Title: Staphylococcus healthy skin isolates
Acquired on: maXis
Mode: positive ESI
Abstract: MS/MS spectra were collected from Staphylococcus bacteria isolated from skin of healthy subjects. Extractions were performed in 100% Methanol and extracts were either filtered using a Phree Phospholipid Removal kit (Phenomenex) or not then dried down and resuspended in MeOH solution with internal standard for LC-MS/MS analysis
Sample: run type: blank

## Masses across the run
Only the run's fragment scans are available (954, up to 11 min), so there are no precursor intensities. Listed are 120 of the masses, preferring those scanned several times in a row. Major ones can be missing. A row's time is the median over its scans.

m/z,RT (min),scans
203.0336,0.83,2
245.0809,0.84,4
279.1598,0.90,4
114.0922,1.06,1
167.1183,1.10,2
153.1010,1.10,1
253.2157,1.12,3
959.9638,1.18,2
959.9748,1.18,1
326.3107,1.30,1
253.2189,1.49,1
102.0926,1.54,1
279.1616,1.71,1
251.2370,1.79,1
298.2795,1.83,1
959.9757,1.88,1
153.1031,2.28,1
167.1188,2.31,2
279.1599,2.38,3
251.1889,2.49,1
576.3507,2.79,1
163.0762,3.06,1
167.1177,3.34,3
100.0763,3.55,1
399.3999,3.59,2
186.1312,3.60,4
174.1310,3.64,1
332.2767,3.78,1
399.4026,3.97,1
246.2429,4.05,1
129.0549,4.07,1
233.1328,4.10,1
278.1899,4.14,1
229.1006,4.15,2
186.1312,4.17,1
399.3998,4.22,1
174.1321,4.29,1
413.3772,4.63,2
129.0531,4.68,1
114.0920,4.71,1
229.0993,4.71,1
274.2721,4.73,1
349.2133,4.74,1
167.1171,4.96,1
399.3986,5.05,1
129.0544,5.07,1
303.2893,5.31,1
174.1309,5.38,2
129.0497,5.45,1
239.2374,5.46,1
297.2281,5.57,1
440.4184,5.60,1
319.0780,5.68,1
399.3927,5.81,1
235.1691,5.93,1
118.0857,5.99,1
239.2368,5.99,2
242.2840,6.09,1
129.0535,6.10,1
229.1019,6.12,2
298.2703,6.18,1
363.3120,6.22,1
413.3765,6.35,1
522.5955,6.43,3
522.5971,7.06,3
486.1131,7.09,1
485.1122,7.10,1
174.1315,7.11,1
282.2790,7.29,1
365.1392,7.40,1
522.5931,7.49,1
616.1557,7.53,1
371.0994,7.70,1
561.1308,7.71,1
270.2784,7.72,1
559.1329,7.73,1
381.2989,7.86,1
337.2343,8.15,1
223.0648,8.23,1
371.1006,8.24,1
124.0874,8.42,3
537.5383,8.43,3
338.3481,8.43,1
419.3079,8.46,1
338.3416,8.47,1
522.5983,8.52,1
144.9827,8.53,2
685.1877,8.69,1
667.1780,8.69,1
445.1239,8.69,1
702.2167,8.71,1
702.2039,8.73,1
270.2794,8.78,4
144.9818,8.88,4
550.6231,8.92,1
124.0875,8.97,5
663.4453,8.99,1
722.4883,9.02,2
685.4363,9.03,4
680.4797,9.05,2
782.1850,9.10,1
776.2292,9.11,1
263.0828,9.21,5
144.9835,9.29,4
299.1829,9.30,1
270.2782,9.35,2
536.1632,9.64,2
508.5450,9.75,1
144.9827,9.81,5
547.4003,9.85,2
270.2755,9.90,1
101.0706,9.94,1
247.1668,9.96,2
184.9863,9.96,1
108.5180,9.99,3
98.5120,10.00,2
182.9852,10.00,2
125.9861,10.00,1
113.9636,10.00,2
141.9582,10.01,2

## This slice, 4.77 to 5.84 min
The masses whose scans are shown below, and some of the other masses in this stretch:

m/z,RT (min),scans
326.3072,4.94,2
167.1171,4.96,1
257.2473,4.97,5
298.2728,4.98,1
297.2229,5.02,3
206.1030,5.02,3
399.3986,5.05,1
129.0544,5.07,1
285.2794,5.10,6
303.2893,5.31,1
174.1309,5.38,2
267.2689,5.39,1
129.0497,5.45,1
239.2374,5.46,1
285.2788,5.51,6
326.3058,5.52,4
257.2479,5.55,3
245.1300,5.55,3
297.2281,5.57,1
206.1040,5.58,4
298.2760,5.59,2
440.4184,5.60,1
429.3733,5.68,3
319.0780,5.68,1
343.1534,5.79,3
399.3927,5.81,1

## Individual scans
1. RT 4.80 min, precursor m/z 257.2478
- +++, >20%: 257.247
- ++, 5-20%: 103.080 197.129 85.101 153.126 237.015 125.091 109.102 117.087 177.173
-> Ion formula probably C16H33O2+. This scan alone may not settle the call.

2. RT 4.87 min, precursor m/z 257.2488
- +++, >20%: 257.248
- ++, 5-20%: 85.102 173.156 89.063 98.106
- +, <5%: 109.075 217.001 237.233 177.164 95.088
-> Ion formula probably C16H33O2+. This scan alone may not settle the call.

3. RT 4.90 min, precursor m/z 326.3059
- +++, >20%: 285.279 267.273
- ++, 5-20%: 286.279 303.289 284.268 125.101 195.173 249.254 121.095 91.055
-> Ion formula probably C20H40NO2+. Estimated probability 0.85.
Annotated peaks: 91.055 C7H7+; 195.173 C13H23O+; 285.279 C18H37O2+

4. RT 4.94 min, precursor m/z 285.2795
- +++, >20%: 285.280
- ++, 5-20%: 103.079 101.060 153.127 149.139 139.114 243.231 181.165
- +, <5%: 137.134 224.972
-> Ion formula probably C18H37O2+. This scan alone may not settle the call.

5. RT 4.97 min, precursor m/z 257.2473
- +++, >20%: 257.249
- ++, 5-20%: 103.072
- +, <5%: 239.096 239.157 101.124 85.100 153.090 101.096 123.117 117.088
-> Ion formula probably C16H33O2+.

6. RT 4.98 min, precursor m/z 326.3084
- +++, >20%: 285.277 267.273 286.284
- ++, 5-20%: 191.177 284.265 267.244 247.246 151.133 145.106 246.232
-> Ion formula probably C20H40NO2+. This scan alone may not settle the call. Estimated probability 0.81.
Annotated peaks: 285.277 C18H37O2+

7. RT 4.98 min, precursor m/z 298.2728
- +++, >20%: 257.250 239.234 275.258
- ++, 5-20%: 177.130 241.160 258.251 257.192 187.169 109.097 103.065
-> Ion formula probably C18H36NO2+.

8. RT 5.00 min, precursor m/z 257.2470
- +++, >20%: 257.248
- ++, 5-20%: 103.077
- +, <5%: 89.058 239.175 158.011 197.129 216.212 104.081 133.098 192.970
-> Ion formula probably C16H33O2+. This scan alone may not settle the call.

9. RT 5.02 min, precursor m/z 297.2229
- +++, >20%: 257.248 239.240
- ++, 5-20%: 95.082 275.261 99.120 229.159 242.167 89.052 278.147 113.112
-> Losses from the precursor: C5H8 to 229.159.

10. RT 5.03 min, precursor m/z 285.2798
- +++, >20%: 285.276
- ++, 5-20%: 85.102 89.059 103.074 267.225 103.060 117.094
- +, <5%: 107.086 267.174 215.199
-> [M+H]+ of C18H36O2; a weak lead is ethyl hexadecanoate, CCCCCCCCCCCCCCCC(=O)OCC or something close to it.

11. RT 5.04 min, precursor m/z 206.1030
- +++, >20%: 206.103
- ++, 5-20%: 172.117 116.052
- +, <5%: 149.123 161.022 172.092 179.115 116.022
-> Ion C9H20NS2+, likely [M+H]+ of C9H19NS2; structure open. Estimated probability 0.78.
Annotated peaks: 116.052 C5H10NS+; 172.117 C9H18NS+; 206.103 C9H20NS2+ (precursor)
Candidates for C9H19NS2 [M+H]+, with the chance of each: 46% dibutyldithiocarbamic acid, CCCCN(CCCC)C(=S)S; 17% bis(2-methylpropyl)carbamodithioic acid, CC(C)CN(CC(C)C)C(=S)S; 37% other

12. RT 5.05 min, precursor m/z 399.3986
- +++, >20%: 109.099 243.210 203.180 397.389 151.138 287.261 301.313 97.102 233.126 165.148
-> Small ions: 97.102 C7H13+.

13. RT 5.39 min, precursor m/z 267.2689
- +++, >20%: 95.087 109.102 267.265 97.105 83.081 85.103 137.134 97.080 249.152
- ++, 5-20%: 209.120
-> Ion formula probably C18H35O+.

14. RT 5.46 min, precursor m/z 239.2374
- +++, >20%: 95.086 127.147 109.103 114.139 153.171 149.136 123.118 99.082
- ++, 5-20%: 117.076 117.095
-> Ion formula probably C16H31O+.

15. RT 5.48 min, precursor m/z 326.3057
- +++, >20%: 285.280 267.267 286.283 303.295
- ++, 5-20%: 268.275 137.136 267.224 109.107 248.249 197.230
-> Ion formula probably C20H40NO2+. Estimated probability 0.85.
Annotated peaks: 267.267 C18H35O+; 285.280 C18H37O2+
Candidates for C20H36O2 [M+NH4]+, with the chance of each: 19% Sclareol, C=CC(C)(O)CCC1C(C)(O)CCC2C(C)(C)CCCC21C; 81% other

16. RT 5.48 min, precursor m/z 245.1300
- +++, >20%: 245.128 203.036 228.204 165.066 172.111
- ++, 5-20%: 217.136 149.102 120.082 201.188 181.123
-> Ion formula probably C14H17N2O2+. This scan alone may not settle the call.

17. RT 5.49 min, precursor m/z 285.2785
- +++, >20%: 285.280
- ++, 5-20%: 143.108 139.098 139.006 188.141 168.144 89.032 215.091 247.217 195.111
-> Ion formula probably C18H37O2+. May be an in-source fragment.

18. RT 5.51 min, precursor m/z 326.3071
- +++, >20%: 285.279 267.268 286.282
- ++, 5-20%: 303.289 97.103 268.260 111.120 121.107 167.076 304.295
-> Ion formula probably C20H40NO2+. Estimated probability 0.57.
Annotated peaks: 267.268 C18H35O+; 285.279 C18H37O2+

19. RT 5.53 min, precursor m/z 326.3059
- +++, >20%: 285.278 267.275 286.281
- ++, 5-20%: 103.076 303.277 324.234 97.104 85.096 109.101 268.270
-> Ion formula probably C20H40NO2+. Estimated probability 0.85.
Annotated peaks: 103.076 C5H11O2+; 109.101 C8H13+; 285.278 C18H37O2+
Candidates for C20H36O2 [M+NH4]+, with the chance of each: 19% Sclareol, C=CC(C)(O)CCC1C(C)(O)CCC2C(C)(C)CCCC21C; 3% Labd-13-ene-8,15-diol, CC(=CCO)CCC1C(C)(O)CCC2C(C)(C)CCCC21C; 78% other

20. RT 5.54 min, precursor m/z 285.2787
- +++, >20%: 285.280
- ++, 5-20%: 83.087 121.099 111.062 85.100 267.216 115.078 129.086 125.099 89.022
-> Ion formula probably C18H37O2+.

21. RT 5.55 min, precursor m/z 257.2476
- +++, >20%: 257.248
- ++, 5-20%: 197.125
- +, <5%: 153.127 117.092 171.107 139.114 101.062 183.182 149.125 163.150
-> Small ions: 117.092 C6H13O2+.

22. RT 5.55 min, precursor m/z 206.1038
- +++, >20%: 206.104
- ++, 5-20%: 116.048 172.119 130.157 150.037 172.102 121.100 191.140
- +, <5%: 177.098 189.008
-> Ion formula probably C9H20NS2+.

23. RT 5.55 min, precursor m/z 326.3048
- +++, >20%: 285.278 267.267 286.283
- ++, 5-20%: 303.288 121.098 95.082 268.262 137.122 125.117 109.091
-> Ion formula C20H40NO2+; adduct and structure open. Estimated probability 0.95.
Annotated peaks: 267.267 C18H35O+; 268.262 C17H34NO+; 285.278 C18H37O2+

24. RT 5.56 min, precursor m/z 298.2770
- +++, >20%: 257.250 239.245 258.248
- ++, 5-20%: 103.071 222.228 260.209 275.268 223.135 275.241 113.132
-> Ion formula probably C18H36NO2+. This scan alone may not settle the call. Estimated probability 0.83.
Annotated peaks: 113.132 C8H17+; 257.250 C16H33O2+

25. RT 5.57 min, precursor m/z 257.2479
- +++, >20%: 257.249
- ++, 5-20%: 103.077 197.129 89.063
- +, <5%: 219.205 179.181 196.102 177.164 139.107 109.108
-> Ion formula probably C16H33O2+.

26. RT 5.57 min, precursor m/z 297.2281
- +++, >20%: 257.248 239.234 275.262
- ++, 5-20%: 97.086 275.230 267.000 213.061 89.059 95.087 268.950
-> Small ions: 95.087 C7H11+, 89.059 C4H9O2+.

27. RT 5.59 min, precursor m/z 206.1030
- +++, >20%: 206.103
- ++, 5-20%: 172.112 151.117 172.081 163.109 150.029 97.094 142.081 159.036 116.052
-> Ion formula probably C9H20NS2+.

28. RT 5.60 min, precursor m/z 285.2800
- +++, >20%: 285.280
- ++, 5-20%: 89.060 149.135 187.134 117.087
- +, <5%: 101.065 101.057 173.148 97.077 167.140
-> Ion formula probably C18H37O2+.

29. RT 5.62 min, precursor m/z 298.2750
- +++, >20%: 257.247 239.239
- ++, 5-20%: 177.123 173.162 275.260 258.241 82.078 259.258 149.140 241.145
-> Ion formula probably C18H36NO2+. Estimated probability 0.85.
Annotated peaks: 239.239 C16H31O+; 257.247 C16H33O2+; 258.241 C15H32NO2+

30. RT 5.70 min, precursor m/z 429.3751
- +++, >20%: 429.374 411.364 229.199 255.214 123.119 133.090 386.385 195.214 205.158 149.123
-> Ion formula probably C29H49O2+. The call may need more than this one scan. Much of the strong signal is not assigned to this ion.

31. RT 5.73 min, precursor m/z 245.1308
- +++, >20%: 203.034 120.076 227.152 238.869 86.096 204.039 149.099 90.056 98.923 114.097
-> Small ions: 90.056 C3H8NO2+, 86.096 C5H12N+. Possible markers: 86.096 (leucine or isoleucine immonium).

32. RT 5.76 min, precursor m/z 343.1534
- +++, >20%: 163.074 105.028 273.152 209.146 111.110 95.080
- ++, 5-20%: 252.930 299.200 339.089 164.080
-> Likely Di(propylene glycol) dibenzoate, CC(COCC(C)OC(=O)c1ccccc1)OC(=O)c1ccccc1 (C20H22O5, [M+H]+). Much of the strong signal is not assigned to this ion.

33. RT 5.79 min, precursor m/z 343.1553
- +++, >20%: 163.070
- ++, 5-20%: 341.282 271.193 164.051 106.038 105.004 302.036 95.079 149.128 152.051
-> Ion formula probably C20H23O5+. This scan alone may not settle the call. Much of the strong signal is not assigned to this ion.

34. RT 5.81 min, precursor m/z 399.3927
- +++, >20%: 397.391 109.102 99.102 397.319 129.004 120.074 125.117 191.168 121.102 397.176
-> Small ions: 121.102 C9H13+, 109.102 C8H13+.

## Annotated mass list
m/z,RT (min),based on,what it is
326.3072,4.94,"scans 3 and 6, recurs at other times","tentatively C20H40NO2+ (perhaps background, or a peak's tail)"
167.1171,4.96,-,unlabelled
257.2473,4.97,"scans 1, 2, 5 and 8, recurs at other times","tentatively C16H33O2+ (perhaps background, or a peak's tail)"
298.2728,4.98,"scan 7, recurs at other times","tentatively C18H36NO2+ (perhaps background, or a peak's tail)"
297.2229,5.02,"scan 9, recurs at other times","unlabelled (perhaps background, or a peak's tail)"
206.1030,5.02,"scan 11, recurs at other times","probably C9H19NS2 [M+H]+ (perhaps background, or a peak's tail)"
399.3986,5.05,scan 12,unlabelled
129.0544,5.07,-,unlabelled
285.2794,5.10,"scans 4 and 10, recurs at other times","tentatively ethyl hexadecanoate or an isomer, C18H36O2 [M+H]+ (perhaps background, or a peak's tail)"
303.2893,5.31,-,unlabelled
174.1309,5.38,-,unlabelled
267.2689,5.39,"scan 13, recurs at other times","tentatively C18H35O+ (perhaps background, or a peak's tail)"
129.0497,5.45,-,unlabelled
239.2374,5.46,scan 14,tentatively C16H31O+
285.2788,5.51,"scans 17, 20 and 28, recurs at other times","tentatively C18H37O2+ (perhaps background, or a peak's tail)"
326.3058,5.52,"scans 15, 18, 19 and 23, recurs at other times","tentatively C20H40NO2+ (perhaps background, or a peak's tail)"
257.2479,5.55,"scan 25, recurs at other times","tentatively C16H33O2+ (perhaps background, or a peak's tail)"
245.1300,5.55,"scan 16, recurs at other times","tentatively C14H17N2O2+ (perhaps background, or a peak's tail)"
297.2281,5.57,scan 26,unlabelled
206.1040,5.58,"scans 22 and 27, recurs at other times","tentatively C9H20NS2+ (perhaps background, or a peak's tail)"
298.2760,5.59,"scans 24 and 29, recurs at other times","tentatively C18H36NO2+ (perhaps background, or a peak's tail)"
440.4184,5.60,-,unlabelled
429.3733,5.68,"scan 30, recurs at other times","tentatively C29H49O2+ (the spectrum may be mixed) (perhaps background, or a peak's tail)"
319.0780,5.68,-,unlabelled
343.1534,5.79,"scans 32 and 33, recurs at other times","likely Di(propylene glycol) dibenzoate, C20H22O5 [M+H]+ (the spectrum may be mixed), usually a lab contaminant (perhaps background, or a peak's tail)"
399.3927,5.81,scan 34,unlabelled